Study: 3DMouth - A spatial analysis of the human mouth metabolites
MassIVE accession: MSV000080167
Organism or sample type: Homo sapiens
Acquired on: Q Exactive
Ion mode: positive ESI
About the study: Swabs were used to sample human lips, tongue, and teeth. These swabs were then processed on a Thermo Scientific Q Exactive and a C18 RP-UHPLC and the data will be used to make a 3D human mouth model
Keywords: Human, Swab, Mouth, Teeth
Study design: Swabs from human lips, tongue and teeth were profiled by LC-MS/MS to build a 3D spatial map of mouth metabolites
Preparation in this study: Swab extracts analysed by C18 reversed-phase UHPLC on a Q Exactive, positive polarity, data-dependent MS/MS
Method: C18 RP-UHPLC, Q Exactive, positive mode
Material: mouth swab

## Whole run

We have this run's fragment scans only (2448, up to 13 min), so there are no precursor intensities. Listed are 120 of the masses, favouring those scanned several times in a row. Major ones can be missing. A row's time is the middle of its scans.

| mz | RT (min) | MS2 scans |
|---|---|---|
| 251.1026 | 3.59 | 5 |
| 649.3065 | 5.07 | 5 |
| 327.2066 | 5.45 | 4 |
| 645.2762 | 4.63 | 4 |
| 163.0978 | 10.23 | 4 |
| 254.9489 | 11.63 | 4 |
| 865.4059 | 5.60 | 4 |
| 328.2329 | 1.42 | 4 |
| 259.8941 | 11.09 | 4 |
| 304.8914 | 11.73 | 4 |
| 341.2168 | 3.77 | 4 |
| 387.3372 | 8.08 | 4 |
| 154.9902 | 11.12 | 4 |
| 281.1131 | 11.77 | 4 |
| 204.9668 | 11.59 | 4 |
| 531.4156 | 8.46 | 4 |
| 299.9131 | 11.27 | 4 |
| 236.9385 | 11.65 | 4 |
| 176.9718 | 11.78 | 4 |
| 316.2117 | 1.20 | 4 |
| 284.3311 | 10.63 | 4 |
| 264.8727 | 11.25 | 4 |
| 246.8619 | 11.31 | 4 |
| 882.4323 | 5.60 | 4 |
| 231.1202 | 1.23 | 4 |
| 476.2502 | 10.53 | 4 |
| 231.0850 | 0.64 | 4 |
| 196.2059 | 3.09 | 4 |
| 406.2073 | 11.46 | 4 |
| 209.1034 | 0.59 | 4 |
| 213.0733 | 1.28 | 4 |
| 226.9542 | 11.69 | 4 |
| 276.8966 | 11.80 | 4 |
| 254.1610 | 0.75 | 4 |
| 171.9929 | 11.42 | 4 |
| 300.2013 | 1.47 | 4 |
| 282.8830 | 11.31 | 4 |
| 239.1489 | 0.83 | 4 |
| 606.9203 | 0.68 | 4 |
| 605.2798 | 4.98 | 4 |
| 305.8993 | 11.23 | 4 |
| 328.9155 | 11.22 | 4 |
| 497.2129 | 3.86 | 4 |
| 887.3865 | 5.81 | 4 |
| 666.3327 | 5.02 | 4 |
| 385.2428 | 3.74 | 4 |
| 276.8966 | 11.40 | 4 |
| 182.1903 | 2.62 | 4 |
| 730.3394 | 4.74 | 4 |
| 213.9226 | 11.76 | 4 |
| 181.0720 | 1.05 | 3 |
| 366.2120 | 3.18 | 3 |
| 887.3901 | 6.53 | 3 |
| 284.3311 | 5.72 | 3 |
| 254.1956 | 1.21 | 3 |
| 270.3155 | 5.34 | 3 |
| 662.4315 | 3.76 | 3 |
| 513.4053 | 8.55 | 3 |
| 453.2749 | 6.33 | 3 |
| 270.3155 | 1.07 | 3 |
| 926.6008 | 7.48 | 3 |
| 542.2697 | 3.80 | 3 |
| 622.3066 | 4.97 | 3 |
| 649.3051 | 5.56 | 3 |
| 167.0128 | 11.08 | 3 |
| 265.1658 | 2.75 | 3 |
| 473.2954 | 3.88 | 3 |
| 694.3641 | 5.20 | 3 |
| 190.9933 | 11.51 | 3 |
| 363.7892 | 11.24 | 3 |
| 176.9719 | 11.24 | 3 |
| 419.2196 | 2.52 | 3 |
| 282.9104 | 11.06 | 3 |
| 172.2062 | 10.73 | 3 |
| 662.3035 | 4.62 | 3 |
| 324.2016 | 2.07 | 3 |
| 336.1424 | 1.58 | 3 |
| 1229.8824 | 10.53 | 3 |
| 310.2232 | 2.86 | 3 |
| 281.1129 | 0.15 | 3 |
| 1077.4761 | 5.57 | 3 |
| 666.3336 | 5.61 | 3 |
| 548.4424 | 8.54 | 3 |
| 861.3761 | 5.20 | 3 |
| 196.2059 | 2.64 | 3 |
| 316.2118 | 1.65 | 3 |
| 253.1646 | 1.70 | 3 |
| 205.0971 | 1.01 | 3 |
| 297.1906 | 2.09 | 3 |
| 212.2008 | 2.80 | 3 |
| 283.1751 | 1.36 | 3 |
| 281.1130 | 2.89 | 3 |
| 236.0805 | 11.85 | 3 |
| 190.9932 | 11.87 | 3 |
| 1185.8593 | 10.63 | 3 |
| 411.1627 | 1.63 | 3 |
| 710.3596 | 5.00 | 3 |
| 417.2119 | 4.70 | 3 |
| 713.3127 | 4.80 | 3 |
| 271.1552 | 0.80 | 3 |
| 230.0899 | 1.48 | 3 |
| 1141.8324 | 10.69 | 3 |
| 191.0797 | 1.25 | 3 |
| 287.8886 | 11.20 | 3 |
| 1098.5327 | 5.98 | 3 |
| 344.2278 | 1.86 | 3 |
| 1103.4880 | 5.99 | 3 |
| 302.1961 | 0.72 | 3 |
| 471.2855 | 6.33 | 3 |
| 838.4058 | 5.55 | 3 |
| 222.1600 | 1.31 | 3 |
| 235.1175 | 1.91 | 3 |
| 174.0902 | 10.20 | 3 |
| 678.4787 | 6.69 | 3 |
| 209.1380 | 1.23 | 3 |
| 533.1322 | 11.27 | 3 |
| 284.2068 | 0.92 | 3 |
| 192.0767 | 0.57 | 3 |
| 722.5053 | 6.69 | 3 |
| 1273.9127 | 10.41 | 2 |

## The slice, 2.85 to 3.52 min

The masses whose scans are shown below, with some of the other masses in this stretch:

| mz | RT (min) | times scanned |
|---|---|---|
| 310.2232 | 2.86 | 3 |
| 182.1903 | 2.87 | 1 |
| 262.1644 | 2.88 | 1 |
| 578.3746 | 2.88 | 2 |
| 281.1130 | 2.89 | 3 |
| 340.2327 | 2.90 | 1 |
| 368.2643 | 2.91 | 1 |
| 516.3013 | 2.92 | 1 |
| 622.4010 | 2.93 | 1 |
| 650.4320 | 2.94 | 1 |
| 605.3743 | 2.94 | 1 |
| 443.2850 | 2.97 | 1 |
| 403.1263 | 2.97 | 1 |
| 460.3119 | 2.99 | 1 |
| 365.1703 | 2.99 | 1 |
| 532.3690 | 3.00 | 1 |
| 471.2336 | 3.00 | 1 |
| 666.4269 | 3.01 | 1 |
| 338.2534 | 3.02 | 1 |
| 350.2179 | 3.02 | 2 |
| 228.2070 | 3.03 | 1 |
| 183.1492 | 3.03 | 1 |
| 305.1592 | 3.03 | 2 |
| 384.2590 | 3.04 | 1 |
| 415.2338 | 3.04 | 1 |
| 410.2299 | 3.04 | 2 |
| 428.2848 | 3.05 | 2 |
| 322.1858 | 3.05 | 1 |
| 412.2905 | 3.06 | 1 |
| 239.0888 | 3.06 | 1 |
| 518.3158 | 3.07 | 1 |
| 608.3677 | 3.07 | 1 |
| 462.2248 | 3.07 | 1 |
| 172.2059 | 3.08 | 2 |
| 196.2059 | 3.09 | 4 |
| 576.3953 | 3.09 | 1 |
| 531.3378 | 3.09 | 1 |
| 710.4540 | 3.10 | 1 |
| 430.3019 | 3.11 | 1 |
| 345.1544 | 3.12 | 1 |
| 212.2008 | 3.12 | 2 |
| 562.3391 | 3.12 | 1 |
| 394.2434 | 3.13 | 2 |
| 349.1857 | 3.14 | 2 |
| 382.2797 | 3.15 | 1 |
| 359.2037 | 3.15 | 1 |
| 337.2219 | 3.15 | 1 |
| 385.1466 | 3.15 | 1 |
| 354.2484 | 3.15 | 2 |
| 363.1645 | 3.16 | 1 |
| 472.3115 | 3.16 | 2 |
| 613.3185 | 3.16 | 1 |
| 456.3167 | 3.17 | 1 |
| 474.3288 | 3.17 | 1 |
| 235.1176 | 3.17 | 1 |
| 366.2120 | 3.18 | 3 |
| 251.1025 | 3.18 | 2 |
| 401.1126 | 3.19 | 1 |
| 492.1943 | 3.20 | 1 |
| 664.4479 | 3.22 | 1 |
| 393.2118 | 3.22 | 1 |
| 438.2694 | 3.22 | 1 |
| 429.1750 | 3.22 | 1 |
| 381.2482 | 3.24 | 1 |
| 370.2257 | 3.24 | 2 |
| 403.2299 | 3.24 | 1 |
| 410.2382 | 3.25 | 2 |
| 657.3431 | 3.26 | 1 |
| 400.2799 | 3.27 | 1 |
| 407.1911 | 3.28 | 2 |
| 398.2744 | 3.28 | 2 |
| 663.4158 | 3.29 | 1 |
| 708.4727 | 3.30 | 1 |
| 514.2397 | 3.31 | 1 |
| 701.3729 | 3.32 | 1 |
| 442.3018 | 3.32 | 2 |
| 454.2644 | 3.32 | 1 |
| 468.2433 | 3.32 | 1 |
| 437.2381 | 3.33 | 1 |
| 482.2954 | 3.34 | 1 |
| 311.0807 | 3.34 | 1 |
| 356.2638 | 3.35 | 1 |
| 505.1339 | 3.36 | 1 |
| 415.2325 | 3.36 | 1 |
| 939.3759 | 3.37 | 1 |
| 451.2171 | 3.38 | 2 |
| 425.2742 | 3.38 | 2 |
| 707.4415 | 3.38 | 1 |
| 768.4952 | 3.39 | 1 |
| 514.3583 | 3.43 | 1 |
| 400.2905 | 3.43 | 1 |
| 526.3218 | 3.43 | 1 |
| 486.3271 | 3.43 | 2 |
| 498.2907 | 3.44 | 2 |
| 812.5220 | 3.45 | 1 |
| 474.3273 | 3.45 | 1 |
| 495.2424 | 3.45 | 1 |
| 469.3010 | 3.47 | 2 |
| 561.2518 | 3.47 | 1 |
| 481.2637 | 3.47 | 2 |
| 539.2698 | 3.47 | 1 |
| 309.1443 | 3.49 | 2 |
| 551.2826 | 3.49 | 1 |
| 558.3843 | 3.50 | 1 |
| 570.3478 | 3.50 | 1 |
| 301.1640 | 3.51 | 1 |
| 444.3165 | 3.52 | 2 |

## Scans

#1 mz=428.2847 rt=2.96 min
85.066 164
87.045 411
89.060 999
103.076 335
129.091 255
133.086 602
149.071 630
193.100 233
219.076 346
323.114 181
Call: Ion C19H42NO9+, likely [M+NH4]+ of C19H38O9; structure open. Confidence 0.86.
Assigned peaks: 87.045 C4H7O2+ | 89.060 C4H9O2+ | 103.076 C5H11O2+ | 129.091 C7H13O2+ | 133.086 C6H13O3+

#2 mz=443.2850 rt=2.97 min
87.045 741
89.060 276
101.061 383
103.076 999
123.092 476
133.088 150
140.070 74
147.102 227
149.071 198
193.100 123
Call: Ion C20H43O10+, likely [M+H]+ of C20H42O10; structure open. Confidence 0.96. Class: Organooxygen compounds.
Possible structures for C20H42O10 [M+H]+ (probability): COCCOCCOCCOCCOCCOCCOCCOCCOCCOC: 27% | not listed: 73%
Assigned peaks: 87.045 C4H7O2+ | 89.060 C4H9O2+ | 103.076 C5H11O2+ | 147.102 C7H15O3+

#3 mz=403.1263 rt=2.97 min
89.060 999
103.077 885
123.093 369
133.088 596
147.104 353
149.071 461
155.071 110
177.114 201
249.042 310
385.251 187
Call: By mass alone: 89.060 C4H9O2+. Formula: undetermined. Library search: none.

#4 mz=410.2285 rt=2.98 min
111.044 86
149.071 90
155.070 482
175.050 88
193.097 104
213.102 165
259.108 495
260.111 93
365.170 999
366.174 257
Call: Best ion formula, uncertain: C20H32N3O6+. Confidence 0.53.
Assigned peaks: 111.044 C6H7O2+ | 149.071 C8H9N2O+ | 175.050 C9H7N2O2+ | 193.097 C10H13N2O2+ | 213.102 C13H13N2O+ | 365.170 C18H25N2O6+ (C2H7N lost)

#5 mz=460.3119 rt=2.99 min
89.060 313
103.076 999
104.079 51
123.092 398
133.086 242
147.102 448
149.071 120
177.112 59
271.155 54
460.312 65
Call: Comes out with scan 2, and the two masses fit one molecule, C20H42O10, as [M+H]+ there and [M+NH4]+ here. [M+NH4]+ of C20H42O10; best candidate, uncertain: COCCOCCOCCOCCOCCOCCOCCOCCOCCOC. Confidence 0.66. Class: Organooxygen compounds.
Possible structures for C20H42O10 [M+NH4]+ (probability): COCCOCCOCCOCCOCCOCCOCCOCCOCCOC: 66% | not listed: 34%
Assigned peaks: 89.060 C4H9O2+ | 103.076 C5H11O2+ | 133.086 C6H13O3+ | 147.102 C7H15O3+ | 177.112 C8H17O4+ | 460.312 C20H46NO10+ precursor

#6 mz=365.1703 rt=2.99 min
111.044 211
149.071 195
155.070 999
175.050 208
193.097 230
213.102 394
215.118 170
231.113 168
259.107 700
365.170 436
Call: Ion C18H25N2O6+, likely [M+H]+ of C18H24N2O6; structure open. Confidence 0.89.
Assigned peaks: 111.044 C6H7O2+ | 149.071 C8H9N2O+ | 175.050 C9H7N2O2+ | 193.097 C10H13N2O2+ | 213.102 C13H13N2O+ | 215.118 C13H15N2O+ | 231.113 C13H15N2O2+ | 259.107 C14H15N2O3+ | 365.170 C18H25N2O6+ precursor

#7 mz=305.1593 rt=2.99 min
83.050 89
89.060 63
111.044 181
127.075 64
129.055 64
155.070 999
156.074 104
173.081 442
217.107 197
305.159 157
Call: Ion C14H25O7+, likely [M+H]+ of C14H24O7; structure open. Confidence 0.87.
Possible structures (probability): 1,4,7,10,13-pentaoxacyclononadecane-14,19-dione, O=C1CCCCC(=O)OCCOCCOCCOCCO1 as [M+H]+: 37% | bis[2-(2-hydroxyethoxy)ethyl] hexanedioate, O=C(CCCCC(=O)OCCOCCO)OCCOCCO as [M+H-H2O]+: 8% | not listed: 55%
Assigned peaks: 83.050 C5H7O+ | 89.060 C4H9O2+ | 111.044 C6H7O2+ | 127.075 C7H11O2+ | 129.055 C6H9O3+ | 217.107 C10H17O5+ (C4H8O2 lost) | 305.159 C14H25O7+ precursor

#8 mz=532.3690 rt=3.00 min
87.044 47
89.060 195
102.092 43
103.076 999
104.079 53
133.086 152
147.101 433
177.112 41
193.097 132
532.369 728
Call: Best ion formula, uncertain: C24H54NO11+. Confidence 0.54.
Possible structures for C24H50O11 [M+NH4]+ (probability): COCCOCCOCCOCCOCCOCCOCCOCCOCCOCCOC(C)C: 38% | not listed: 62%
Assigned peaks: 87.044 C4H7O2+ | 89.060 C4H9O2+ | 103.076 C5H11O2+ | 133.086 C6H13O3+ | 147.101 C7H15O3+ | 177.112 C8H17O4+ | 532.369 C24H54NO11+ precursor

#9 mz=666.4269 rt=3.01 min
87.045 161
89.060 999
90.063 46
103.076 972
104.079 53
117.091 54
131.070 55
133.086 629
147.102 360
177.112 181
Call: [M+NH4]+ of C29H60O15, probably COCCOCCOCCOCCOCCOCCOCCOCCOCCOCCOCCOCCOCCOCCO. Confidence 0.72. Class: Organooxygen compounds.
Possible structures for C29H60O15 [M+NH4]+ (probability): COCCOCCOCCOCCOCCOCCOCCOCCOCCOCCOCCOCCOCCOCCO: 72% | not listed: 28%
Assigned peaks: 87.045 C4H7O2+ | 89.060 C4H9O2+ | 103.076 C5H11O2+ (*CCOCCOC) | 117.091 C6H13O2+ | 131.070 C6H11O3+ | 133.086 C6H13O3+ | 147.102 C7H15O3+ (*CCOCCOCCOC) | 177.112 C8H17O4+

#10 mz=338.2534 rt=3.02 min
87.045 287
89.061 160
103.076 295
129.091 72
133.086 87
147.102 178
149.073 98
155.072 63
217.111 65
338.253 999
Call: Best ion formula, uncertain: C16H36NO6+. Confidence 0.57.
Possible structures for C16H32O6 [M+NH4]+ (probability): C=CCOCCOCCOCCOCCOCCOC(C)C: 13% | C=CCOCCOCCOCCOCCOCCOCCC (in silico): 9% | not listed: 78%
Assigned peaks: 87.045 C4H7O2+ | 103.076 C5H11O2+ | 129.091 C7H13O2+ | 133.086 C6H13O3+ | 147.102 C7H15O3+ | 338.253 C16H36NO6+ precursor

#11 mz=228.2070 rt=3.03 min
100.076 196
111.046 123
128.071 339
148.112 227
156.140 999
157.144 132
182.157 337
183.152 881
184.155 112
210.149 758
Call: Best ion formula, uncertain: C12H26N3O+. A better scan would help confirm this. Much of the strong signal is not assigned to this ion.

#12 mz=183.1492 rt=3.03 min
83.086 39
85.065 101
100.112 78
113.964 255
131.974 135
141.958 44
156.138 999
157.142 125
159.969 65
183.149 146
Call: Ion C10H19N2O+, likely [M+H]+ of C10H18N2O; structure open. A better scan would help confirm this. Confidence 0.85.
Assigned peaks: 85.065 C5H9O+ (C5H10N2 lost) | 100.112 C6H14N+ (C4H5NO lost) | 156.138 C9H18NO+ (HCN lost) | 183.149 C10H19N2O+ precursor

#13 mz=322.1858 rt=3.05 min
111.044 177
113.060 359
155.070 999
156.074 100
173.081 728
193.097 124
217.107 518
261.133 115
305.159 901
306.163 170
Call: Appears at about the same time as scan 7, and together they fit one molecule, C14H24O7, as [M+H]+ there and [M+NH4]+ here. [M+NH4]+ of C14H24O7; best candidate, uncertain: 1,4,7,10,13-pentaoxacyclononadecane-14,19-dione, O=C1CCCCC(=O)OCCOCCOCCOCCO1. Confidence 0.51.
Possible structures for C14H24O7 [M+NH4]+ (probability): 1,4,7,10,13-pentaoxacyclononadecane-14,19-dione, O=C1CCCCC(=O)OCCOCCOCCOCCO1: 51% | not listed: 49%
Assigned peaks: 111.044 C6H7O2+ | 113.060 C6H9O2+ | 217.107 C10H17O5+ | 261.133 C12H21O6+ (C2H7NO lost) | 305.159 C14H25O7+ (NH3 lost)

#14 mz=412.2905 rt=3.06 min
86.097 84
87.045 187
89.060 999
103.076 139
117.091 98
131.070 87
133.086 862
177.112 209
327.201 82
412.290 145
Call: Best ion formula, uncertain: C19H42NO8+. Confidence 0.76.
Assigned peaks: 87.045 C4H7O2+ | 89.060 C4H9O2+ | 103.076 C5H11O2+ | 117.091 C6H13O2+ | 131.070 C6H11O3+ | 133.086 C6H13O3+ | 177.112 C8H17O4+ | 327.201 C14H31O8+ (C5H11N lost) | 412.290 C19H42NO8+ precursor

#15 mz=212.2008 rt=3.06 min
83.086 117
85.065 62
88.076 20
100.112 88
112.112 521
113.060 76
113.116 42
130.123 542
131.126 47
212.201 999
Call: Ion C13H26NO+, likely [M+H]+ of C13H25NO; structure open. Confidence 0.73.
Assigned peaks: 83.086 C6H11+ | 85.065 C5H9O+ | 100.112 C6H14N+ | 112.112 C7H14N+ | 130.123 C7H16NO+ (C6H10 lost) | 212.201 C13H26NO+ precursor

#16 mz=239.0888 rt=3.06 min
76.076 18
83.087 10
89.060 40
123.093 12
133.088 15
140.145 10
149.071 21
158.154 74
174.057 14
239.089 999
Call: The ion is C10H16NaO5+. Another ion of the same compound would help confirm this.

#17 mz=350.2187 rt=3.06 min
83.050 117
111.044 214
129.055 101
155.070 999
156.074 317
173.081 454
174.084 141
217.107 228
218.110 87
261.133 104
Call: By mass alone: 83.050 C5H7O+. Formula: undetermined. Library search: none.

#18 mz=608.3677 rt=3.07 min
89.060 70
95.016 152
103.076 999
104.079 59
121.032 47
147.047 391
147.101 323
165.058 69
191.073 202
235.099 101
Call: Best ion formula, uncertain: C26H58NO12S+. Confidence 0.85.
Assigned peaks: 89.060 C4H9O2+ | 95.016 C2H7O2S+ | 103.076 C5H11O2+ | 121.032 C4H9O2S+ | 147.047 C6H11O2S+ | 147.101 C7H15O3+ | 235.099 C10H19O4S+

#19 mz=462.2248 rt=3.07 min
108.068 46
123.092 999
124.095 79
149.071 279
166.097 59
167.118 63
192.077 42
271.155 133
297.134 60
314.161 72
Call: By mass alone: 166.097 C8H12N3O+, 123.092 C7H11N2+. Formula: undetermined. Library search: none.

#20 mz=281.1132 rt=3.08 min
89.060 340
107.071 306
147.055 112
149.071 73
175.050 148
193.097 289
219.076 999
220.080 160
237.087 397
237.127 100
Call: The ion is C13H17N2O5+. Confidence 0.92. Class: Benzene and substituted derivatives. A better scan would help confirm this.
Possible structures (probability): Cc1ccc(NC(=O)OCCO)cc1NC(=O)OCCO as [M+H-H2O]+: 27% | C=COC(=O)Nc1cc(NC(=O)OCCO)ccc1C as [M+H]+ (in silico): 3% | not listed: 70%
Assigned peaks: 89.060 C4H9O2+ | 107.071 C4H11O3+ | 147.055 C8H7N2O+ | 149.071 C8H9N2O+ | 175.050 C9H7N2O2+ | 193.097 C10H13N2O2+ (C3H4O3 lost) | 219.076 C11H11N2O3+ (C2H6O2 lost) | 237.087 C11H13N2O4+ (C2H4O lost)

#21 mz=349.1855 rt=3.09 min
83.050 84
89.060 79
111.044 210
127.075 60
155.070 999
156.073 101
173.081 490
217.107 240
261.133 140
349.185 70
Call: Ion C16H29O8+, likely [M+H]+ of C16H28O8; structure open. Confidence 0.91.
Assigned peaks: 83.050 C5H7O+ | 89.060 C4H9O2+ | 111.044 C6H7O2+ | 127.075 C7H11O2+ | 217.107 C10H17O5+ | 261.133 C12H21O6+ (C4H8O2 lost) | 349.185 C16H29O8+ precursor

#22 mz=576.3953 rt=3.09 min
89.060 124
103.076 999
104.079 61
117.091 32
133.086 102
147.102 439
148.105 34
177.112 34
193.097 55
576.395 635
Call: Ion C26H58NO12+, likely [M+NH4]+ of C26H54O12; structure open. Confidence 0.76. Class: Organooxygen compounds.
Possible structures for C26H54O12 [M+NH4]+ (probability): COCCOCCOCCOCCOCCOCCOCCOCCOCCOCCOCCOC(C)C: 47% | CCCOCCOCCOCCOCCOCCOCCOCCOCCOCCOCCOCCOC: 10% | CCOCCOCCOCCOCCOCCOCCOCCOCCOCCOCCOCCOCC: 3% | not listed: 40%
Assigned peaks: 89.060 C4H9O2+ | 103.076 C5H11O2+ | 133.086 C6H13O3+ | 147.102 C7H15O3+ | 576.395 C26H58NO12+ precursor

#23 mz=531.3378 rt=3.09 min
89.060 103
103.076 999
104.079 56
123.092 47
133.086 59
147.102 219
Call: The ion is C24H51O12+. Confidence 0.96.
Assigned peaks: 89.060 C4H9O2+ | 103.076 C5H11O2+ | 133.086 C6H13O3+ | 147.102 C7H15O3+

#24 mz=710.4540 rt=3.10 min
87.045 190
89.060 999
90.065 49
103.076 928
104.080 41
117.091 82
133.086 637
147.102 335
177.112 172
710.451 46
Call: [M+NH4]+ of C31H64O16; best candidate, uncertain: COCCOCCOCCOCCOCCOCCOCCOCCOCCOCCOCCOCCOCCOCCOCCO. Confidence 0.62. Class: Organooxygen compounds.
Possible structures for C31H64O16 [M+NH4]+ (probability): COCCOCCOCCOCCOCCOCCOCCOCCOCCOCCOCCOCCOCCOCCOCCO: 62% | not listed: 38%
Assigned peaks: 87.045 C4H7O2+ | 89.060 C4H9O2+ | 103.076 C5H11O2+ | 117.091 C6H13O2+ | 133.086 C6H13O3+ | 147.102 C7H15O3+ | 177.112 C8H17O4+ | 710.451 C31H68NO16+ precursor

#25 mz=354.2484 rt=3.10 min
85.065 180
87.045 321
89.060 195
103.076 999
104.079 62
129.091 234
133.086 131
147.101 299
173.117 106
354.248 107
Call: Ion C16H36NO7+, likely [M+NH4]+ of C16H32O7; structure open. Confidence 0.88. Class: Organooxygen compounds.
Assigned peaks: 85.065 C5H9O+ | 87.045 C4H7O2+ | 89.060 C4H9O2+ | 103.076 C5H11O2+ | 129.091 C7H13O2+ | 133.086 C6H13O3+ | 147.101 C7H15O3+ | 173.117 C9H17O3+ | 354.248 C16H36NO7+ precursor

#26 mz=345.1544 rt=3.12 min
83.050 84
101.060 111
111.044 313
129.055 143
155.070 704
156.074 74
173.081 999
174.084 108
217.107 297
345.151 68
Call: The ion is C16H25O8+. Confidence 0.92.
Assigned peaks: 83.050 C5H7O+ | 101.060 C5H9O2+ | 111.044 C6H7O2+ | 129.055 C6H9O3+ | 217.107 C10H17O5+

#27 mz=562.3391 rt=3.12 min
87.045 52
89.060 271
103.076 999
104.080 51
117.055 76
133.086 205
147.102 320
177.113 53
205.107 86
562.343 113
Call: Ion C24H52NO13+, likely [M+NH4]+ of C24H48O13; structure open. Confidence 0.92. Class: Carboxylic acids and derivatives.
Possible structures for C24H48O13 [M+NH4]+ (probability): COCCOCCOCCOCCOCCOCCOCCOCCOCCOCCOCCC(=O)O: 16% | COCCOCCOCCOCCOCCOCCOCCOCCOCCOCCOCC(=O)OC: 15% | COCCOCCOCCOCCOCCOCCOCCOCCOCCOCCOCCOC=O (in silico): 13% | not listed: 56%
Assigned peaks: 89.060 C4H9O2+ | 103.076 C5H11O2+ | 117.055 C5H9O3+ | 133.086 C6H13O3+ | 147.102 C7H15O3+ | 177.113 C8H17O4+ | 205.107 C9H17O5+ | 562.343 C24H52NO13+ precursor

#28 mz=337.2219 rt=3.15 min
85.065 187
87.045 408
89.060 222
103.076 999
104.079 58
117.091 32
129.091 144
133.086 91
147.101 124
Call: Elutes with scan 25, and together they fit one molecule, C16H32O7, as [M+NH4]+ there and [M+H]+ here. So this ion is probably C16H33O7+.
Possible structures for C16H32O7 [M+H]+ (probability): C=CCOCCOCCOCCOCCOCCOCCOC: 45% | not listed: 55%
Assigned peaks: 85.065 C5H9O+ | 87.045 C4H7O2+ | 89.060 C4H9O2+ | 103.076 C5H11O2+ | 129.091 C7H13O2+ | 133.086 C6H13O3+ | 147.101 C7H15O3+

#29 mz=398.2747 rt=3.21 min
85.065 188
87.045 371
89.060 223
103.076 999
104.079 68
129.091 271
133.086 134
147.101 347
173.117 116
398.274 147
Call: [M+NH4]+ of C18H36O8; best candidate, uncertain: C=CCOCCOCCOCCOCCOCCOCCOCCOC. Confidence 0.69. Class: Organooxygen compounds.
Possible structures for C18H36O8 [M+NH4]+ (probability): C=CCOCCOCCOCCOCCOCCOCCOCCOC: 69% | not listed: 31%
Assigned peaks: 85.065 C5H9O+ | 87.045 C4H7O2+ | 89.060 C4H9O2+ | 103.076 C5H11O2+ | 129.091 C7H13O2+ | 133.086 C6H13O3+ | 147.101 C7H15O3+ | 173.117 C9H17O3+ | 398.274 C18H40NO8+ precursor

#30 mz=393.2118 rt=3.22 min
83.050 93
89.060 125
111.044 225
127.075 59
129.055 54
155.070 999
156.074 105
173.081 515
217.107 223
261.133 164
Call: Ion C18H33O9+, likely [M+H]+ of C18H32O9; structure open. Confidence 0.90.
Assigned peaks: 83.050 C5H7O+ | 89.060 C4H9O2+ | 111.044 C6H7O2+ | 127.075 C7H11O2+ | 129.055 C6H9O3+ | 217.107 C10H17O5+ | 261.133 C12H21O6+

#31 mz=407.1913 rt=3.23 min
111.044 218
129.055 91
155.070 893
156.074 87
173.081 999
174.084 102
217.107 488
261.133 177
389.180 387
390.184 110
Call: Ion C18H31O10+, likely [M+H]+ of C18H30O10; structure open. Confidence 0.99. Class: Carboxylic acids and derivatives.
Assigned peaks: 111.044 C6H7O2+ | 129.055 C6H9O3+ | 217.107 C10H17O5+ | 261.133 C12H21O6+ | 389.180 C18H29O9+ (H2O lost)

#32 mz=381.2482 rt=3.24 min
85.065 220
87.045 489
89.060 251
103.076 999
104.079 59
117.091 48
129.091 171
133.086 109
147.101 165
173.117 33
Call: Comes out with scan 29, and the two masses fit one molecule, C18H36O8, as [M+NH4]+ there and [M+H]+ here. The ion is then C18H37O8+.
Possible structures for C18H36O8 [M+H]+ (probability): C=CCOCCOCCOCCOCCOCCOCCOCCOC: 43% | C=C(C)OCCOCCOCCOCCOCCOCCOCCOC (in silico): 3% | not listed: 54%
Assigned peaks: 85.065 C5H9O+ | 87.045 C4H7O2+ | 89.060 C4H9O2+ | 103.076 C5H11O2+ | 117.091 C6H13O2+ | 129.091 C7H13O2+ | 133.086 C6H13O3+ | 147.101 C7H15O3+

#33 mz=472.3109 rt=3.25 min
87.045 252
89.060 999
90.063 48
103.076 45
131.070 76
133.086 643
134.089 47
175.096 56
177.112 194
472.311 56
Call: Ion C21H46NO10+, likely [M+NH4]+ of C21H42O10; structure open. Confidence 0.92. Class: Organooxygen compounds.
Possible structures for C21H42O10 [M+NH4]+ (probability): C=C(C)OCCOCCOCCOCCOCCOCCOCCOCCOCCO (in silico): 8% | CC1(C)OCCOCCOCCOCCOCCOCCOCCOCCOCCO1 (in silico): 4% | not listed: 88%
Assigned peaks: 87.045 C4H7O2+ | 89.060 C4H9O2+ | 103.076 C5H11O2+ | 131.070 C6H11O3+ | 133.086 C6H13O3+ | 175.096 C8H15O4+ | 177.112 C8H17O4+ | 472.311 C21H46NO10+ precursor

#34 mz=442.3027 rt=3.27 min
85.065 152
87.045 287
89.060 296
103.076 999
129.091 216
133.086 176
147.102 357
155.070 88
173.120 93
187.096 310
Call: Ion C20H44NO9+, likely [M+NH4]+ of C20H40O9; structure open. Confidence 0.91. Class: Organooxygen compounds.
Possible structures for C20H40O9 [M+NH4]+ (probability): C=CCOCCOCCOCCOCCOCCOCCOCCOCCOC: 44% | COCCOCCOCCOCCOCCOCCOCCC(=O)OC(C)(C)C: 4% | C=C(C)OCCOCCOCCOCCOCCOCCOCCOCCOC (in silico): 3% | not listed: 49%
Assigned peaks: 85.065 C5H9O+ | 87.045 C4H7O2+ | 89.060 C4H9O2+ | 103.076 C5H11O2+ | 129.091 C7H13O2+ | 133.086 C6H13O3+ | 147.102 C7H15O3+ | 187.096 C9H15O4+

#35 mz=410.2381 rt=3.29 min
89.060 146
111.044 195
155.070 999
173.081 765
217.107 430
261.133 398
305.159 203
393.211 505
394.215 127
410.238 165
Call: Comes out with scan 30, and the two masses fit one molecule, C18H32O9, as [M+H]+ there and [M+NH4]+ here. The ion is then C18H36NO9+.
Possible structures for C18H32O9 [M+NH4]+ (probability): O=C1CCCCC(=O)OCCOCCOCCOCCOCCOCCO1 (in silico): 12% | not listed: 88%
Assigned peaks: 89.060 C4H9O2+ | 111.044 C6H7O2+ | 217.107 C10H17O5+ | 261.133 C12H21O6+ | 305.159 C14H25O7+ | 393.211 C18H33O9+ (NH3 lost) | 410.238 C18H36NO9+ precursor

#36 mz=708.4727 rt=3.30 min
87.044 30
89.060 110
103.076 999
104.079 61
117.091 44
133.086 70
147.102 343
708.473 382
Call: The ion is C32H70NO15+. Confidence 0.94.
Assigned peaks: 89.060 C4H9O2+ | 103.076 C5H11O2+ | 117.091 C6H13O2+ | 133.086 C6H13O3+ | 147.102 C7H15O3+ | 708.473 C32H70NO15+ precursor

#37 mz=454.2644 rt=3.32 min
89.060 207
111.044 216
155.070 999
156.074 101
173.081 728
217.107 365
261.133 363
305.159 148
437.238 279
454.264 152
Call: Ion C20H40NO10+, likely [M+NH4]+ of C20H36O10; structure open. Confidence 0.99. Class: Carboxylic acids and derivatives.
Possible structures for C20H36O10 [M+NH4]+ (probability): O=C1CCCCC(=O)OCCOCCOCCOCCOCCOCCOCCO1 (in silico): 15% | not listed: 85%
Assigned peaks: 89.060 C4H9O2+ | 111.044 C6H7O2+ | 217.107 C10H17O5+ | 261.133 C12H21O6+ | 305.159 C14H25O7+ | 437.238 C20H37O10+ (NH3 lost) | 454.264 C20H40NO10+ precursor

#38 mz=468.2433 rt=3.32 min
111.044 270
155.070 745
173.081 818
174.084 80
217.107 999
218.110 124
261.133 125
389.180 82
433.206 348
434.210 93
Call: Ion C20H38NO11+, likely [M+NH4]+ of C20H34O11; structure open. Confidence 0.97. Class: Carboxylic acids and derivatives.
Possible structures for C20H34O11 [M+NH4]+ (probability): O=C(O)CCCCC(=O)OCCOCCOCCOCCOC(=O)CCCCC(=O)O: 7% | O=C(CCCCC(=O)OCCOCCOC(=O)CCCCC(=O)OCCO)OCCO (in silico): 5% | not listed: 88%
Assigned peaks: 111.044 C6H7O2+ | 217.107 C10H17O5+ | 261.133 C12H21O6+ | 389.180 C18H29O9+ | 433.206 C20H33O10+ (H2O + NH3 lost)

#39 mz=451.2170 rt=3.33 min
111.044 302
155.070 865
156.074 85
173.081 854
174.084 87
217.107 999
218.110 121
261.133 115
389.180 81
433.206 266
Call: Comes out with scan 38, and the two masses fit one molecule, C20H34O11, as [M+NH4]+ there and [M+H]+ here. That would make the ion C20H35O11+.
Possible structures for C20H34O11 [M+H]+ (probability): O=C(O)CCCCC(=O)OCCOCCOC(=O)CCCCC(=O)OCCOCCO (in silico): 8% | O=C(CCCCC(=O)OCCOCCOC(=O)CCCCC(=O)OCCO)OCCO (in silico): 6% | not listed: 86%
Assigned peaks: 111.044 C6H7O2+ | 217.107 C10H17O5+ | 261.133 C12H21O6+ | 389.180 C18H29O9+ (C2H6O2 lost) | 433.206 C20H33O10+ (H2O lost)

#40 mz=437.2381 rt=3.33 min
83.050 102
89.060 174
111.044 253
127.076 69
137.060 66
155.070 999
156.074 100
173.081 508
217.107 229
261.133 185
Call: Appears at about the same time as scan 37, and together they fit one molecule, C20H36O10, as [M+NH4]+ there and [M+H]+ here. That would make the ion C20H37O10+.
Possible structures for C20H36O10 [M+H]+ (probability): O=C1CCCCC(=O)OCCOCCOCCOCCOCCOCCOCCO1 (in silico): 14% | not listed: 86%
Assigned peaks: 83.050 C5H7O+ | 89.060 C4H9O2+ | 111.044 C6H7O2+ | 127.076 C7H11O2+ | 137.060 C8H9O2+ | 217.107 C10H17O5+ | 261.133 C12H21O6+

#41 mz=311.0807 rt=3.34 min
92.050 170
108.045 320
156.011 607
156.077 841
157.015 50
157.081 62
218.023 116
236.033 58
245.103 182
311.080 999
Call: Putatively Sulfadimethoxine (C12H14N4O4S, [M+H]+): COc1cc(NS(=O)(=O)c2ccc(N)cc2)nc(OC)n1 Alternative with the same formula: Sulfadoxine (COc1ncnc(NS(=O)(=O)c2ccc(N)cc2)c1OC).
Assigned peaks: 92.050 C6H6N+ | 108.045 C6H6NO+ | 156.011 C6H6NO2S+ | 156.077 C6H10N3O2+ | 218.023 C6H8N3O4S+ (C6H7N lost) | 245.103 C12H13N4O2+ (H2O2S lost) | 311.080 C12H15N4O4S+ precursor

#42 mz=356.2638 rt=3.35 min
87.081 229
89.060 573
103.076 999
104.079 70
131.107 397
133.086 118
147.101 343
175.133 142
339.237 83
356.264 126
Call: Ion C16H38NO7+, likely [M+NH4]+ of C16H34O7; structure open. Confidence 1.00. Class: Organooxygen compounds.
Possible structures for C16H34O7 [M+NH4]+ (probability): CCCOCCOCCOCCOCCOCCOCCOC: 26% | COCCOCCOCCOCCOCCOCCOC(C)C: 12% | not listed: 62%
Assigned peaks: 87.081 C5H11O+ | 89.060 C4H9O2+ | 103.076 C5H11O2+ | 131.107 C7H15O2+ | 133.086 C6H13O3+ | 147.101 C7H15O3+ | 175.133 C9H19O3+ | 339.237 C16H35O7+ (NH3 lost) | 356.264 C16H38NO7+ precursor

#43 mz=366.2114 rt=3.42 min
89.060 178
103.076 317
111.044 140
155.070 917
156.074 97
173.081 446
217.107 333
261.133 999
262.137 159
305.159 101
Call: This mass peaks at the same time as that of scan 21, and the two masses fit one molecule, C16H28O8, as [M+H]+ there and [M+NH4]+ here. So this ion is probably C16H32NO8+.
Assigned peaks: 89.060 C4H9O2+ | 103.076 C5H11O2+ | 111.044 C6H7O2+ | 217.107 C10H17O5+ | 261.133 C12H21O6+ | 305.159 C14H25O7+ (C2H7NO lost)

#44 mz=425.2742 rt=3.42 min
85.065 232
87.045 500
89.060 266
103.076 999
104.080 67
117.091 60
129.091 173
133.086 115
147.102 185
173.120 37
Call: Appears at about the same time as scan 34, and together they fit one molecule, C20H40O9, as [M+NH4]+ there and [M+H]+ here. The ion is then C20H41O9+.
Possible structures for C20H40O9 [M+H]+ (probability): C=CCOCCOCCOCCOCCOCCOCCOCCOCCOC: 47% | C=C(C)OCCOCCOCCOCCOCCOCCOCCOCCOC (in silico): 3% | not listed: 50%
Assigned peaks: 85.065 C5H9O+ | 87.045 C4H7O2+ | 89.060 C4H9O2+ | 103.076 C5H11O2+ | 117.091 C6H13O2+ | 129.091 C7H13O2+ | 133.086 C6H13O3+ | 147.102 C7H15O3+

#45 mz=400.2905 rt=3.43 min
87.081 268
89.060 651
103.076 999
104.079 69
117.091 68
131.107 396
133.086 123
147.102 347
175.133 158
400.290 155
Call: Ion C18H42NO8+, likely [M+NH4]+ of C18H38O8; structure open. Confidence 1.00. Class: Organooxygen compounds.
Assigned peaks: 87.081 C5H11O+ | 89.060 C4H9O2+ | 103.076 C5H11O2+ | 117.091 C6H13O2+ | 131.107 C7H15O2+ | 133.086 C6H13O3+ | 147.102 C7H15O3+ | 175.133 C9H19O3+ | 400.290 C18H42NO8+ precursor

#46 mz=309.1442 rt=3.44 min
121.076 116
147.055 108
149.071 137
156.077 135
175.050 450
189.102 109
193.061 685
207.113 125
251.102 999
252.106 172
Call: Ion C15H21N2O5+, likely [M+H]+ of C15H20N2O5; structure open. Confidence 0.92.
Assigned peaks: 121.076 C7H9N2+ | 147.055 C8H7N2O+ | 149.071 C8H9N2O+ | 175.050 C9H7N2O2+ | 189.102 C11H13N2O+ | 193.061 C9H9N2O3+ | 207.113 C11H15N2O2+ | 251.102 C12H15N2O4+ (C3H6O lost)

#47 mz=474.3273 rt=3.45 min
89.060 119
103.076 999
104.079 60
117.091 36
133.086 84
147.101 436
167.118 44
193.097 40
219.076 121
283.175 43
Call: Ion C21H48NO10+, likely [M+NH4]+ of C21H44O10; structure open. Confidence 0.98. Class: Organooxygen compounds.
Assigned peaks: 89.060 C4H9O2+ | 103.076 C5H11O2+ | 133.086 C6H13O3+ | 147.101 C7H15O3+ | 283.175 C12H27O7+

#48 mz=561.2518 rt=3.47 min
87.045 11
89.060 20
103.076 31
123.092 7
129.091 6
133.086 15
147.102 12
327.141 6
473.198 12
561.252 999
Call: Ion C24H42NaO13+, likely [M+Na]+ of C24H42O13; structure open. Another ion of the same compound would help confirm this. Confidence 0.92.
Assigned peaks: 87.045 C4H7O2+ | 89.060 C4H9O2+ | 103.076 C5H11O2+ | 129.091 C7H13O2+ | 133.086 C6H13O3+ | 147.102 C7H15O3+ | 327.141 C14H24NaO7+ | 561.252 C24H42NaO13+ precursor

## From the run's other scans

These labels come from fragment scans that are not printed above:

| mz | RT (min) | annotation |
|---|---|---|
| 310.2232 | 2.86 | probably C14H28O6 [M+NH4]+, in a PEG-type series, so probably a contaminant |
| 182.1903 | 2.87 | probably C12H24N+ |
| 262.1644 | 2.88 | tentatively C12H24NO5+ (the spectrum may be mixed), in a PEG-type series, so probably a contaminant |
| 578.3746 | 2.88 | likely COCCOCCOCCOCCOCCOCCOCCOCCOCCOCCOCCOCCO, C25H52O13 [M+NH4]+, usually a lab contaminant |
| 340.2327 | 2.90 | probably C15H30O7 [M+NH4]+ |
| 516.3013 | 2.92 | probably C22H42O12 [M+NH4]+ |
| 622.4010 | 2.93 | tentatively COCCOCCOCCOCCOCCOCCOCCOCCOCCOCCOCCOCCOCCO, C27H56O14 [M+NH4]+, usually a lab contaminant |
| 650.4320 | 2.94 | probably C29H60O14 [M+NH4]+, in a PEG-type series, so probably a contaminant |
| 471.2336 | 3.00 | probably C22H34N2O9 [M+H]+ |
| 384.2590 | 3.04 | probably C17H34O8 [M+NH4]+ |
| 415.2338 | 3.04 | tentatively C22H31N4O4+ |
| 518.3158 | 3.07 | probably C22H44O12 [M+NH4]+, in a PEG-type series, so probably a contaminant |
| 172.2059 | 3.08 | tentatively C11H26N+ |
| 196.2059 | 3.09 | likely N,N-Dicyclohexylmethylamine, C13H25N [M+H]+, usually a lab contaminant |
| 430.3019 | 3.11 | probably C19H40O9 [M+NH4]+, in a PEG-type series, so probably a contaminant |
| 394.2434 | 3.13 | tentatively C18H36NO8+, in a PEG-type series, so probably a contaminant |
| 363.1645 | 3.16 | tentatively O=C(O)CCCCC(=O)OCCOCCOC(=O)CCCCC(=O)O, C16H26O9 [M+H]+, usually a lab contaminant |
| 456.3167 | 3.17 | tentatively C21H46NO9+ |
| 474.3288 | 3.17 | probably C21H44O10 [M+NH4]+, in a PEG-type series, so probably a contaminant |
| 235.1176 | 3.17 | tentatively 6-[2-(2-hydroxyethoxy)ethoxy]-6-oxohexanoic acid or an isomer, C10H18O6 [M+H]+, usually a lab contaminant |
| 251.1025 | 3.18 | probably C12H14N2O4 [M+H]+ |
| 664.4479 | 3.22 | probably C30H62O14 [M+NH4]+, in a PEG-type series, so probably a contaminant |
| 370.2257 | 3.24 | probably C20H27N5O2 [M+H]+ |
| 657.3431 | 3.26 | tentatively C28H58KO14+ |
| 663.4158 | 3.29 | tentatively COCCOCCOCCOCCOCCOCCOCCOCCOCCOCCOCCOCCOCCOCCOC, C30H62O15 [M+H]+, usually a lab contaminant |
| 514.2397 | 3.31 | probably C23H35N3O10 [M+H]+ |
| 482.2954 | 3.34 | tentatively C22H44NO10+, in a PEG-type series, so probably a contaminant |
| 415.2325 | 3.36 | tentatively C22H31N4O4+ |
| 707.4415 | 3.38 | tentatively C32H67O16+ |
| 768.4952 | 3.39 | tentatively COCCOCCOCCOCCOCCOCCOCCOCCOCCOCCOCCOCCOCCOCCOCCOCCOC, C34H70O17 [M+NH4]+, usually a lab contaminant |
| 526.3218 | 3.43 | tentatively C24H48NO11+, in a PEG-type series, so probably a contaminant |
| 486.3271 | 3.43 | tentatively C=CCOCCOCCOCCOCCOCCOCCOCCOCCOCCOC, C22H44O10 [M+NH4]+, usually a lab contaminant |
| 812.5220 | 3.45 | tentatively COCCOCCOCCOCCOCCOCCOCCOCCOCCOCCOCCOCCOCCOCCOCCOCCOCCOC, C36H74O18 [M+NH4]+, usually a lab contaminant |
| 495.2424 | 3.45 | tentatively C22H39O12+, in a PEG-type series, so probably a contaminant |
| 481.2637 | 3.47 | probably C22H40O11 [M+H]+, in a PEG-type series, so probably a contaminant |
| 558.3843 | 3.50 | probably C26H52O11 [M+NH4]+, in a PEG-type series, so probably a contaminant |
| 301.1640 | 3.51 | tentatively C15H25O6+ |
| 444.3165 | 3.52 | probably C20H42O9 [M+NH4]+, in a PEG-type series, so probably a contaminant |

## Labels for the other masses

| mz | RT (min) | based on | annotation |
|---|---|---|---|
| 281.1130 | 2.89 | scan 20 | probably C13H17N2O5+ |
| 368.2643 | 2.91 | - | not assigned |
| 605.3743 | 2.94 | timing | probably [M+H]+ of the molecule that gives 622.4010 (tentatively COCCOCCOCCOCCOCCOCCOCCOCCOCCOCCOCCOCCOCCO), usually a lab contaminant |
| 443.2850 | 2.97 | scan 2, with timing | probably [M+H]+ of the molecule that gives 460.3119 (tentatively COCCOCCOCCOCCOCCOCCOCCOCCOCCOC), usually a lab contaminant |
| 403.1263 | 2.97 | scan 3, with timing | probably [M+K]+ of the molecule that gives 365.1703 (C18H24N2O6) |
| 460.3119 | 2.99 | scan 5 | tentatively COCCOCCOCCOCCOCCOCCOCCOCCOCCOC, C20H42O10 [M+NH4]+, usually a lab contaminant |
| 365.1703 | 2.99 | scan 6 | probably C18H24N2O6 [M+H]+ |
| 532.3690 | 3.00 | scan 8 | tentatively C24H54NO11+, in a PEG-type series, so probably a contaminant |
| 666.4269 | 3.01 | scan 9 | likely COCCOCCOCCOCCOCCOCCOCCOCCOCCOCCOCCOCCOCCOCCO, C29H60O15 [M+NH4]+, usually a lab contaminant |
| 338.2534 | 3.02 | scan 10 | tentatively C16H36NO6+, in a PEG-type series, so probably a contaminant |
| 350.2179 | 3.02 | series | probably an ethoxylated polymer, in a series 44.026 Da apart in neutral mass |
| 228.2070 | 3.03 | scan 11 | tentatively C12H26N3O+ (the spectrum may be mixed) |
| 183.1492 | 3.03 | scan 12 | probably C10H18N2O [M+H]+ |
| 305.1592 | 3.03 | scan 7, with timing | probably [M+H]+ of the molecule that gives 322.1858 (C14H24O7), usually a lab contaminant |
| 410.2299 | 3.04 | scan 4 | tentatively C20H32N3O6+ |
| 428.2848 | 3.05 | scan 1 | probably C19H38O9 [M+NH4]+ |
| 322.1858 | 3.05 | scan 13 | tentatively 1,4,7,10,13-pentaoxacyclononadecane-14,19-dione, C14H24O7 [M+NH4]+, usually a lab contaminant |
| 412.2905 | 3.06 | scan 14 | tentatively C19H42NO8+ |
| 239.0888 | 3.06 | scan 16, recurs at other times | probably C10H16NaO5+ (perhaps background, or a peak's tail) |
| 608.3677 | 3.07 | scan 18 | tentatively C26H58NO12S+ |
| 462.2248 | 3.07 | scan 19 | not assigned |
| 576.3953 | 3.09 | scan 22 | probably C26H54O12 [M+NH4]+, in a PEG-type series, so probably a contaminant |
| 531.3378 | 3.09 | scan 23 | C24H51O12+ |
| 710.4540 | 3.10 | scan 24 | tentatively COCCOCCOCCOCCOCCOCCOCCOCCOCCOCCOCCOCCOCCOCCOCCO, C31H64O16 [M+NH4]+, usually a lab contaminant |
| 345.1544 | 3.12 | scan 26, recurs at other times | C16H25O8+ (perhaps background, or a peak's tail) |
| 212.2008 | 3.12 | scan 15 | probably C13H25NO [M+H]+ |
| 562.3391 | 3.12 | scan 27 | probably C24H48O13 [M+NH4]+, in a PEG-type series, so probably a contaminant |
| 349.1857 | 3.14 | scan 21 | probably C16H28O8 [M+H]+, in a PEG-type series, so probably a contaminant |
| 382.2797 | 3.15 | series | probably an ethoxylated polymer, in a series 44.026 Da apart in neutral mass |
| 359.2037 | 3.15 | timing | probably [M+Na]+ of the molecule that gives 337.2219 (C16H32O7), in a PEG-type series, so probably a contaminant |
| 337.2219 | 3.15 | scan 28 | probably C16H32O7 [M+H]+, in a PEG-type series, so probably a contaminant |
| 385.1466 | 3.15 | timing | probably [M+Na]+ of the molecule that gives 363.1645 (tentatively O=C(O)CCCCC(=O)OCCOCCOC(=O)CCCCC(=O)O), usually a lab contaminant |
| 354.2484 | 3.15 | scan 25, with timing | probably [M+NH4]+ of the molecule that gives 337.2219 (C16H32O7), in a PEG-type series, so probably a contaminant |
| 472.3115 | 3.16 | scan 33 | probably C21H42O10 [M+NH4]+ |
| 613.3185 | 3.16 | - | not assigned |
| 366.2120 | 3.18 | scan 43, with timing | probably [M+NH4]+ of the molecule that gives 349.1857 (C16H28O8), in a PEG-type series, so probably a contaminant |
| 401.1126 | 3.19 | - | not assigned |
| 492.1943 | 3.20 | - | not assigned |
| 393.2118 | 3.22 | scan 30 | probably C18H32O9 [M+H]+, in a PEG-type series, so probably a contaminant |
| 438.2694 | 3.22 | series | probably an ethoxylated polymer, in a series 44.026 Da apart in neutral mass |
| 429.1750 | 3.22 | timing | probably [M+Na]+ of the molecule that gives 407.1911 (C18H30O10), in a PEG-type series, so probably a contaminant |
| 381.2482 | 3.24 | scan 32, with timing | probably [M+H]+ of the molecule that gives 398.2744 (tentatively C=CCOCCOCCOCCOCCOCCOCCOCCOC), usually a lab contaminant |
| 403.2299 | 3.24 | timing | probably [M+Na]+ of the molecule that gives 398.2744 (tentatively C=CCOCCOCCOCCOCCOCCOCCOCCOC), usually a lab contaminant |
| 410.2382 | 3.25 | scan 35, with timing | probably [M+NH4]+ of the molecule that gives 393.2118 (C18H32O9), in a PEG-type series, so probably a contaminant |
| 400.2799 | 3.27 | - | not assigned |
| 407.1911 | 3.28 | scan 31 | probably C18H30O10 [M+H]+, in a PEG-type series, so probably a contaminant |
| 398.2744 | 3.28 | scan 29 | tentatively C=CCOCCOCCOCCOCCOCCOCCOCCOC, C18H36O8 [M+NH4]+, usually a lab contaminant |
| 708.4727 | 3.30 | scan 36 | C32H70NO15+, in a PEG-type series, so probably a contaminant |
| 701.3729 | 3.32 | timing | probably [M+K]+ of the molecule that gives 663.4158 (C30H62O15), usually a lab contaminant |
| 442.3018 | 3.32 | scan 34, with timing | probably [M+NH4]+ of the molecule that gives 425.2742 (C20H40O9), in a PEG-type series, so probably a contaminant |
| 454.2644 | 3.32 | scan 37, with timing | probably [M+NH4]+ of the molecule that gives 437.2381 (C20H36O10), in a PEG-type series, so probably a contaminant |
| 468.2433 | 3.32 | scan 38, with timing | probably [M+NH4]+ of the molecule that gives 451.2171 (C20H34O11), in a PEG-type series, so probably a contaminant |
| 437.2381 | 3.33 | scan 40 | probably C20H36O10 [M+H]+, in a PEG-type series, so probably a contaminant |
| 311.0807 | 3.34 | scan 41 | putatively Sulfadimethoxine or an isomer, C12H14N4O4S [M+H]+, often an added standard |
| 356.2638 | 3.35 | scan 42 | probably C16H34O7 [M+NH4]+, in a PEG-type series, so probably a contaminant |
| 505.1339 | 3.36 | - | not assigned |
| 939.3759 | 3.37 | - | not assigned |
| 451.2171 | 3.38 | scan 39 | probably C20H34O11 [M+H]+, in a PEG-type series, so probably a contaminant |
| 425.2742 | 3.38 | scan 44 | probably C20H40O9 [M+H]+, in a PEG-type series, so probably a contaminant |
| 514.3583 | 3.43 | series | probably an ethoxylated polymer, in a series 44.026 Da apart in neutral mass |
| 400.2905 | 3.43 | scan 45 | probably C18H38O8 [M+NH4]+, in a PEG-type series, so probably a contaminant |
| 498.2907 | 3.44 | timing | probably [M+NH4]+ of the molecule that gives 481.2637 (C22H40O11), in a PEG-type series, so probably a contaminant |
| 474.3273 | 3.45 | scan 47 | probably C21H44O10 [M+NH4]+, in a PEG-type series, so probably a contaminant |
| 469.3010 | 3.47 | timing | probably [M+H]+ of the molecule that gives 486.3271 (tentatively C=CCOCCOCCOCCOCCOCCOCCOCCOCCOCCOC), usually a lab contaminant |
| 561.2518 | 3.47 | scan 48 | probably C24H42O13 [M+Na]+ |
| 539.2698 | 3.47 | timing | probably [M+H]+ of the molecule that gives 561.2518 (C24H42O13) |
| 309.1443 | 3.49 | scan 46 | probably C15H20N2O5 [M+H]+ |
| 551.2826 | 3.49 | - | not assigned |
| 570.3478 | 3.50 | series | probably an ethoxylated polymer, in a series 44.026 Da apart in neutral mass |

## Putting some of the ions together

- At 2.93 min, 2 masses probably come from one molecule, tentatively COCCOCCOCCOCCOCCOCCOCCOCCOCCOCCOCCOCCOCCO (C27H56O14), usually a lab contaminant: 622.4010 [M+NH4]+ and 605.3743 [M+H]+.
- At 2.99 min, 2 masses probably come from one molecule, tentatively COCCOCCOCCOCCOCCOCCOCCOCCOCCOC (C20H42O10), usually a lab contaminant: 460.3119 [M+NH4]+ and 443.2850 [M+H]+.
- At 2.99 min, 2 masses probably come from one molecule, C18H24N2O6: 365.1703 [M+H]+ and 403.1263 [M+K]+.
- At 3.05 min, 2 masses probably come from one molecule, tentatively 1,4,7,10,13-pentaoxacyclononadecane-14,19-dione (C14H24O7), usually a lab contaminant: 322.1858 [M+NH4]+ and 305.1592 [M+H]+.
- At 3.14 min, 2 masses probably come from one molecule, C16H28O8, in a PEG-type series, so probably a contaminant: 349.1857 [M+H]+ and 366.2120 [M+NH4]+.
- At 3.15 min, 3 masses probably come from one molecule, C16H32O7, in a PEG-type series, so probably a contaminant: 337.2219 [M+H]+, 359.2037 [M+Na]+ and 354.2484 [M+NH4]+.
- At 3.16 min, 2 masses probably come from one molecule, tentatively O=C(O)CCCCC(=O)OCCOCCOC(=O)CCCCC(=O)O (C16H26O9), usually a lab contaminant: 363.1645 [M+H]+ and 385.1466 [M+Na]+.
- At 3.22 min, 2 masses probably come from one molecule, C18H32O9, in a PEG-type series, so probably a contaminant: 393.2118 [M+H]+ and 410.2382 [M+NH4]+.
- At 3.28 min, 2 masses probably come from one molecule, C18H30O10, in a PEG-type series, so probably a contaminant: 407.1911 [M+H]+ and 429.1750 [M+Na]+.
- At 3.28 min, 3 masses probably come from one molecule, tentatively C=CCOCCOCCOCCOCCOCCOCCOCCOC (C18H36O8), usually a lab contaminant: 398.2744 [M+NH4]+, 381.2482 [M+H]+ and 403.2299 [M+Na]+.
- At 3.29 min, 2 masses probably come from one molecule, tentatively COCCOCCOCCOCCOCCOCCOCCOCCOCCOCCOCCOCCOCCOCCOC (C30H62O15), usually a lab contaminant: 663.4158 [M+H]+ and 701.3729 [M+K]+.
- At 3.33 min, 2 masses probably come from one molecule, C20H36O10, in a PEG-type series, so probably a contaminant: 437.2381 [M+H]+ and 454.2644 [M+NH4]+.
- At 3.38 min, 2 masses probably come from one molecule, C20H34O11, in a PEG-type series, so probably a contaminant: 451.2171 [M+H]+ and 468.2433 [M+NH4]+.
- At 3.38 min, 2 masses probably come from one molecule, C20H40O9, in a PEG-type series, so probably a contaminant: 425.2742 [M+H]+ and 442.3018 [M+NH4]+.
- At 3.43 min, 2 masses probably come from one molecule, tentatively C=CCOCCOCCOCCOCCOCCOCCOCCOCCOCCOC (C22H44O10), usually a lab contaminant: 486.3271 [M+NH4]+ and 469.3010 [M+H]+.
- At 3.47 min, 2 masses probably come from one molecule, C24H42O13: 561.2518 [M+Na]+ and 539.2698 [M+H]+.
- At 3.47 min, 2 masses probably come from one molecule, C22H40O11, in a PEG-type series, so probably a contaminant: 481.2637 [M+H]+ and 498.2907 [M+NH4]+.